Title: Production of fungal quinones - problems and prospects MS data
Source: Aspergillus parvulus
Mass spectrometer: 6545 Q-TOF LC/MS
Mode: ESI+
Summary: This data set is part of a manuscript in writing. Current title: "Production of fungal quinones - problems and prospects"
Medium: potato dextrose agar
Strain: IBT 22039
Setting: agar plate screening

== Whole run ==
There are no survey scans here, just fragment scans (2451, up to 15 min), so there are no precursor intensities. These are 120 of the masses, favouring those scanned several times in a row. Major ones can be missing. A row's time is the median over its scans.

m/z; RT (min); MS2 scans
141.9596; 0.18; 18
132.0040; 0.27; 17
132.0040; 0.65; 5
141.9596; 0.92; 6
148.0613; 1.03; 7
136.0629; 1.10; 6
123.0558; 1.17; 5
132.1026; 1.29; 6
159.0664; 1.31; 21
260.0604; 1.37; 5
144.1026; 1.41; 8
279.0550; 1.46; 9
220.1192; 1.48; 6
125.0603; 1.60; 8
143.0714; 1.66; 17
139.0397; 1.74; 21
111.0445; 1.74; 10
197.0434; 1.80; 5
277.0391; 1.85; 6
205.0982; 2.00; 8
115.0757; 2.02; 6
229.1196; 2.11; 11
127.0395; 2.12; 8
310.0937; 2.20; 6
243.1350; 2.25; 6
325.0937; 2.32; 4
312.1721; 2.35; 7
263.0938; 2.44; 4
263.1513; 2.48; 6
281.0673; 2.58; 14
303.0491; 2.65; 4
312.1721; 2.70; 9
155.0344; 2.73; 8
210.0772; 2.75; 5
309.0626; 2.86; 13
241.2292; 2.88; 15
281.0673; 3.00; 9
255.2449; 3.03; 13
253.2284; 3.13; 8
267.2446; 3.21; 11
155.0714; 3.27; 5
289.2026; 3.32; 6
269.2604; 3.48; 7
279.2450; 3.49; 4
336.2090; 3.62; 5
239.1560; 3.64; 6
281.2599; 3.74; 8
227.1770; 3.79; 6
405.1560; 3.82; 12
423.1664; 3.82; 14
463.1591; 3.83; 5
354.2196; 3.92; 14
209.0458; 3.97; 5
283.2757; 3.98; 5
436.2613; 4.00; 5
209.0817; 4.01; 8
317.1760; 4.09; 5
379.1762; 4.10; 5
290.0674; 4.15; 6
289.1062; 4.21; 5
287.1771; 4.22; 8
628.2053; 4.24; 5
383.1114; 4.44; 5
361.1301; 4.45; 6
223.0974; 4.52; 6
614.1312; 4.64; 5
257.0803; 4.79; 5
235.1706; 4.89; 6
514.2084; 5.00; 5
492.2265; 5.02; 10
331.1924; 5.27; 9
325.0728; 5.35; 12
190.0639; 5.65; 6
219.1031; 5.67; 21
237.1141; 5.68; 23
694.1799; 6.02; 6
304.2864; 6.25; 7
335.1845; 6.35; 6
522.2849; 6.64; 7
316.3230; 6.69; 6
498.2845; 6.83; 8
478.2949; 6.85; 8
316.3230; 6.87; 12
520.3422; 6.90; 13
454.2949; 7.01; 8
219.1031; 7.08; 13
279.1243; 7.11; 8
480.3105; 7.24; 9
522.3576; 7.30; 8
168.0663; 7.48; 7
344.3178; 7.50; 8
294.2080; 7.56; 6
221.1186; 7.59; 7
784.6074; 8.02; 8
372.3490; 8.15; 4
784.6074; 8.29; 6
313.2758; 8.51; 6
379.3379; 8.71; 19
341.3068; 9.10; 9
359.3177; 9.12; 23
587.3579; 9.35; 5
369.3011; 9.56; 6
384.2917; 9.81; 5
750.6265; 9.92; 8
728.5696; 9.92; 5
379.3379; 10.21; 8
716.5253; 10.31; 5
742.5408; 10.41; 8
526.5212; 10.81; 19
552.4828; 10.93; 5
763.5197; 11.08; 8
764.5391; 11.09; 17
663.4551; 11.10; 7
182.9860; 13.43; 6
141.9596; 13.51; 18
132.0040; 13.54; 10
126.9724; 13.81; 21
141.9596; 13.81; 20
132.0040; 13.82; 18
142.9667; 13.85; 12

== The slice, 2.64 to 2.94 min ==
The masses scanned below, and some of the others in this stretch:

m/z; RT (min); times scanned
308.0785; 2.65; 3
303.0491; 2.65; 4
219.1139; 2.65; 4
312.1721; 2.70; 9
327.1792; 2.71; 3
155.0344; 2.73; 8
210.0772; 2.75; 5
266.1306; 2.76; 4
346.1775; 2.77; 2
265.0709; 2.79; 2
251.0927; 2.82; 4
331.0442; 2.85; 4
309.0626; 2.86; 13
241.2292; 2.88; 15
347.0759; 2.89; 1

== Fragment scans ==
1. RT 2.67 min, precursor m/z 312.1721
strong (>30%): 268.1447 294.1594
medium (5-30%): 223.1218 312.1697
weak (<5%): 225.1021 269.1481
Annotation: Composition C18H22N3O2+; not identified further.

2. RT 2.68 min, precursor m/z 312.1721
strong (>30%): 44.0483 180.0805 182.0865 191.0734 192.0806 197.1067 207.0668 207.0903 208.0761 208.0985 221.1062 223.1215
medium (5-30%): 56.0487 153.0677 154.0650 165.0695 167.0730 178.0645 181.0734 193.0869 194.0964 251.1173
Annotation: Composition C18H22N3O2+; not identified further.
Assigned peaks: m/z 44.0483 C2H6N+; m/z 56.0487 C3H6N+; m/z 165.0695 C13H9+; m/z 178.0645 C13H8N+; m/z 180.0805 C13H10N+; m/z 192.0806 C14H10N+; m/z 193.0869 C14H11N+•; m/z 197.1067 C13H13N2+; m/z 207.0668 C14H9NO+•; m/z 207.0903 C14H11N2+; m/z 208.0985 C14H12N2+•; m/z 221.1062 C15H13N2+ loss of C3H9NO2; m/z 223.1215 C15H15N2+ loss of C3H7NO2; m/z 251.1173 C16H15N2O+ loss of C2H7NO

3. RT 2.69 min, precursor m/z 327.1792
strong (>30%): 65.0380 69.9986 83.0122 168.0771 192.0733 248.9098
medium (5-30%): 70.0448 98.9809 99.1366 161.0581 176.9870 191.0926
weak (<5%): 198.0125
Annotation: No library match. Formula: undetermined. Small ions: 83.0122 C4H3O2+, 65.0380 C5H5+.

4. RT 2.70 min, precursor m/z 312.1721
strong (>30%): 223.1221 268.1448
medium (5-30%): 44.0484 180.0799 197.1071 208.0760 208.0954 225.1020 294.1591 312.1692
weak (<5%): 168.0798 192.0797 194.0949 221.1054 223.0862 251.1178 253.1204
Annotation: Composition C18H22N3O2+; not identified further.
Assigned peaks: m/z 44.0484 C2H6N+; m/z 180.0799 C13H10N+; m/z 197.1071 C13H13N2+; m/z 221.1054 C15H13N2+ loss of C3H9NO2; m/z 223.1221 C15H15N2+ loss of C3H7NO2; m/z 225.1020 C14H13N2O+ loss of C4H9NO; m/z 294.1591 C18H20N3O+ loss of H2O; m/z 312.1692 precursor

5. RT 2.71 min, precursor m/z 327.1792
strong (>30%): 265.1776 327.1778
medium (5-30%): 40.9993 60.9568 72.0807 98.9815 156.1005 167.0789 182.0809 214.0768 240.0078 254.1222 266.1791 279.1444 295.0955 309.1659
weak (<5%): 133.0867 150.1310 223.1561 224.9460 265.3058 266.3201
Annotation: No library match. Formula: undetermined. Precursor loses H2O to 309.1659. Small ions: 72.0807 C4H10N+.

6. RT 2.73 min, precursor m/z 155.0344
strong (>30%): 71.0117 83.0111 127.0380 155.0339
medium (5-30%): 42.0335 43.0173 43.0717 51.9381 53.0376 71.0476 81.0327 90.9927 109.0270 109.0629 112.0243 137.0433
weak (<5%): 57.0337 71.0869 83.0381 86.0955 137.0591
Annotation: Likely formula C7H6O4 ([M+H]+, ion C7H7O4+).
Structure candidates for C7H6O4 [M+H]+, most likely first: 2-(3-hydroxy-4-oxopyran-2-yl)acetaldehyde, O=CCc1occc(=O)c1O 17%; 3-methyl-4-oxopyran-2-carboxylic acid, Cc1c(C(=O)O)occc1=O 10%; Cc1oc(C=O)cc(=O)c1O (in silico) 4%; not listed 69%
Assigned peaks: m/z 43.0173 C2H3O+; m/z 53.0376 C4H5+; m/z 57.0337 C3H5O+ loss of C4H2O3; m/z 71.0117 C3H3O2+ loss of C4H4O2; m/z 71.0476 C4H7O+ loss of C3O3; m/z 81.0327 C5H5O+ loss of C2H2O3; m/z 109.0270 C6H5O2+ loss of CH2O2; m/z 127.0380 C6H7O3+ loss of CO; m/z 155.0339 precursor

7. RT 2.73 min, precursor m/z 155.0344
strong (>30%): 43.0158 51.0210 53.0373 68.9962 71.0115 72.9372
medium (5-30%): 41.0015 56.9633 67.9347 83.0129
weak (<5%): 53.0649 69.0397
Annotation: Best ion formula, uncertain: C7H7O4+.
Structure candidates for C7H6O4 [M+H]+, most likely first: 6-methyl-4-oxopyran-2-carboxylic acid, Cc1cc(=O)cc(C(=O)O)o1 10%; 2,6-dioxabicyclo[5.2.0]non-1(7)-ene-8,9-dione, O=c1c2c(c1=O)OCCCO2 5%; not listed 85%
Assigned peaks: m/z 41.0015 C2HO+; m/z 53.0373 C4H5+; m/z 68.9962 C3HO2+ loss of C4H6O2; m/z 71.0115 C3H3O2+ loss of C4H4O2; m/z 83.0129 C4H3O2+ loss of C3H4O2

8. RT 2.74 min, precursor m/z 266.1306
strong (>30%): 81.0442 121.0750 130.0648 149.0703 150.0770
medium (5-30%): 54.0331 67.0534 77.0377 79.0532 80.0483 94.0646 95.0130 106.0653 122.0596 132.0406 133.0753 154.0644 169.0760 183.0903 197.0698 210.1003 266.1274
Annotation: Likely formula C16H15N3O ([M+H]+, ion C16H16N3O+).
Assigned peaks: m/z 54.0331 C3H4N+; m/z 67.0534 C5H7+; m/z 77.0377 C6H5+; m/z 79.0532 C6H7+; m/z 80.0483 C5H6N+; m/z 81.0442 C4H5N2+; m/z 94.0646 C6H8N+; m/z 106.0653 C7H8N+; m/z 121.0750 C7H9N2+; m/z 122.0596 C7H8NO+; m/z 130.0648 C9H8N+; m/z 133.0753 C8H9N2+; m/z 149.0703 C8H9N2O+; m/z 150.0770 C8H10N2O+•; m/z 154.0644 C11H8N+; m/z 183.0903 C12H11N2+ loss of C4H5NO; m/z 197.0698 C12H9N2O+ loss of C4H7N; m/z 210.1003 C13H12N3+ loss of C3H4O; m/z 266.1274 precursor

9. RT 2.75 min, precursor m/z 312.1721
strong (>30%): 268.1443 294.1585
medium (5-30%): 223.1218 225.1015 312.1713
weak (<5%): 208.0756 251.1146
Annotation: Composition C18H22N3O2+; not identified further.

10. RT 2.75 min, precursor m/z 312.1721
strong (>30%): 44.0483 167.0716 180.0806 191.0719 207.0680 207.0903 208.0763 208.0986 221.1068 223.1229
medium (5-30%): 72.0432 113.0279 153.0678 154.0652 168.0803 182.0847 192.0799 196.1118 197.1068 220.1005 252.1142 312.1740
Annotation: Composition C18H22N3O2+; not identified further.
Assigned peaks: m/z 44.0483 C2H6N+; m/z 72.0432 C3H6NO+; m/z 153.0678 C12H9+; m/z 167.0716 C12H9N+•; m/z 168.0803 C12H10N+; m/z 180.0806 C13H10N+; m/z 191.0719 C14H9N+•; m/z 192.0799 C14H10N+; m/z 196.1118 C14H14N+; m/z 197.1068 C13H13N2+; m/z 207.0903 C14H11N2+; m/z 208.0986 C14H12N2+•; m/z 221.1068 C15H13N2+ loss of C3H9NO2; m/z 252.1142 C17H16O2+•

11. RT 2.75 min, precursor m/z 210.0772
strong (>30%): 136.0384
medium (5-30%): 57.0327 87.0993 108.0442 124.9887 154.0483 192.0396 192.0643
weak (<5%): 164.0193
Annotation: Likely formula C10H11NO4 ([M+H]+, ion C10H12NO4+). Likely class: Benzene and substituted derivatives.
Structure candidates for C10H11NO4 [M+H]+, most likely first: 2-hydroxy-5-(propanoylamino)benzoic acid, CCC(=O)Nc1ccc(O)c(C(=O)O)c1 12%; not listed 88%
Assigned peaks: m/z 57.0327 C3H5O+; m/z 108.0442 C6H6NO+; m/z 136.0384 C7H6NO2+ loss of C3H6O2; m/z 154.0483 C7H8NO3+ loss of C3H4O; m/z 192.0643 C10H10NO3+ loss of H2O

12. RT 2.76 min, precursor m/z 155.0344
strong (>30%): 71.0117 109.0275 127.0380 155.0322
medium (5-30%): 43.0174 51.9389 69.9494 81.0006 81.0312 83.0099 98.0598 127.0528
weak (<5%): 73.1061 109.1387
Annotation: Likely formula C7H6O4 ([M+H]+, ion C7H7O4+).
Structure candidates for C7H6O4 [M+H]+, most likely first: 2-(3-hydroxy-4-oxopyran-2-yl)acetaldehyde, O=CCc1occc(=O)c1O 6%; 3,8-dioxatricyclo[5.1.0.02,4]oct-5-ene-5-carboxylic acid, O=C(O)C1=CC2OC2C2OC12 5%; Xylaric acid, O=C(O)Cc1coccc1=O 5%; not listed 84%
Assigned peaks: m/z 43.0174 C2H3O+; m/z 71.0117 C3H3O2+ loss of C4H4O2; m/z 109.0275 C6H5O2+ loss of CH2O2; m/z 127.0380 C6H7O3+ loss of CO; m/z 155.0322 precursor

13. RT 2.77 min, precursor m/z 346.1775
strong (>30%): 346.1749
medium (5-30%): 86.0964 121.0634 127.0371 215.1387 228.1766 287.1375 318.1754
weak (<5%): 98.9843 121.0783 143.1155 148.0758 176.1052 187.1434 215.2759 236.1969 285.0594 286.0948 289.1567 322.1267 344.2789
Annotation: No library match. Candidate ion formulas, none certain: C18H24N3O4+ 0.33. Small ions: 86.0964 C5H12N+.

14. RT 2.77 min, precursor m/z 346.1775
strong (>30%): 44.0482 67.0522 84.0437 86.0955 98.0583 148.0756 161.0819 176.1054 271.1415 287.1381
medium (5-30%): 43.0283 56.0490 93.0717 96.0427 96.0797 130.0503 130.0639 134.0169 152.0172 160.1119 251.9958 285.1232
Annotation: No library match. Candidate ion formulas, none certain: C18H24N3O4+ 0.46. Precursor loses C2H5NO2 to 271.1415. Small ions: 160.1119 C11H14N+, 130.0639 C9H8N+, 96.0797 C6H10N+, 86.0955 C5H12N+, 84.0437 C4H6NO+, 56.0490 C3H6N+, 44.0482 C2H6N+.

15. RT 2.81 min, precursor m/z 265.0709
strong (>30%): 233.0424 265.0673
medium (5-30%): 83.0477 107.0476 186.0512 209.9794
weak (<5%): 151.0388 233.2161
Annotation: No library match. Candidate ion formulas, none certain: C13H13O6+ 0.68. If right, neutral C13H12O6, [M+H]+. If C13H13O6+: fragments: 233.0424 C12H9O5+, 107.0476 C7H7O+, 83.0477 C5H7O+. Precursor loses CH4O to 233.0424.

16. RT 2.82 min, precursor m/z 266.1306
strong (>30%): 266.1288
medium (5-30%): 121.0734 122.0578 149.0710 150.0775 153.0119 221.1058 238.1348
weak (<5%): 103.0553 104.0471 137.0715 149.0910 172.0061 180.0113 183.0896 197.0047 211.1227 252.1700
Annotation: Composition C16H16N3O+; not identified further. A better scan would help confirm this.

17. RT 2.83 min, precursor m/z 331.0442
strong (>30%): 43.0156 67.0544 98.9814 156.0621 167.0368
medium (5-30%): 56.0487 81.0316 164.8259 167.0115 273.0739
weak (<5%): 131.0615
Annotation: Best ion formula, uncertain: C14H12NaO8+. This ion alone may not settle the call. Much of the strong signal is not assigned to this ion.

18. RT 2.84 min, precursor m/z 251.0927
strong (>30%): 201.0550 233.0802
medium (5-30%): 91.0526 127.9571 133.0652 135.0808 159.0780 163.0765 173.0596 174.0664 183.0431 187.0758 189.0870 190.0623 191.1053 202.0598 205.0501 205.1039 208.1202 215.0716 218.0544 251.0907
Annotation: Composition C13H15O5+; not identified further.
Structure candidates for C13H14O5 [M+H]+, most likely first: Citrinin, CC1=C2C(=COC(C)C2C)C(=O)C(C(=O)O)=C1O 26%; 4-acetyl-8-hydroxy-6-methoxy-5-methylisocoumarin, COc1cc(O)c2c(c1C)C(C(C)=O)COC2=O 9%; not listed 65%
Assigned peaks: m/z 91.0526 C7H7+; m/z 174.0664 C11H10O2+•; m/z 183.0431 C12H7O2+; m/z 190.0623 C11H10O3+•; m/z 218.0544 C12H10O4+•; m/z 233.0802 C13H13O4+ loss of H2O; m/z 251.0907 precursor

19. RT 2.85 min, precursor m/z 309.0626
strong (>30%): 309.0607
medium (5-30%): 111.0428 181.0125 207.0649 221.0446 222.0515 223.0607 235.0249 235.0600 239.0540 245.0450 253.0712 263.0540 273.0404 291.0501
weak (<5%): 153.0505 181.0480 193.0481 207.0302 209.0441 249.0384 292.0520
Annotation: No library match. Candidate ion formulas, none certain: C15H9N4O4+ 0.31. Precursor loses CH2O2 to 263.0540, C2H4O2 to 249.0384, C2H2O3 to 235.0600.

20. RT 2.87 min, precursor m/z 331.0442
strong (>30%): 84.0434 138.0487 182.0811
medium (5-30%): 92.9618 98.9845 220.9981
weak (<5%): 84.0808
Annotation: Best ion formula, uncertain: C14H12NaO8+. This ion alone may not settle the call. Much of the strong signal is not assigned to this ion.

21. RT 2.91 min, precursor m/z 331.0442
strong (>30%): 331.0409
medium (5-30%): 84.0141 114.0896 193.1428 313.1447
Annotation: Best ion formula, uncertain: C14H12NaO8+. This ion alone may not settle the call.

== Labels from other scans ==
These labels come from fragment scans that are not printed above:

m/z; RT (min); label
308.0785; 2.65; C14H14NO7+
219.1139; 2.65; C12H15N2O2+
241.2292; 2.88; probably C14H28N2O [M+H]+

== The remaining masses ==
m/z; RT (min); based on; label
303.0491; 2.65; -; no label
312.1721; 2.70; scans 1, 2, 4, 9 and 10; probably C18H22N3O2+
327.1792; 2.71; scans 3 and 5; no label
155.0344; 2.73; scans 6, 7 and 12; probably C7H6O4 [M+H]+
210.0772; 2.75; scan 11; probably C10H11NO4 [M+H]+
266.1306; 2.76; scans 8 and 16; probably C16H15N3O [M+H]+
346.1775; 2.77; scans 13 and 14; no label
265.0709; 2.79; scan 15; no label
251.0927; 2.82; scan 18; C13H15O5+
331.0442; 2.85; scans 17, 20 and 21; tentatively C14H12NaO8+ (the spectrum may be mixed)
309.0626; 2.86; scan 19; no label
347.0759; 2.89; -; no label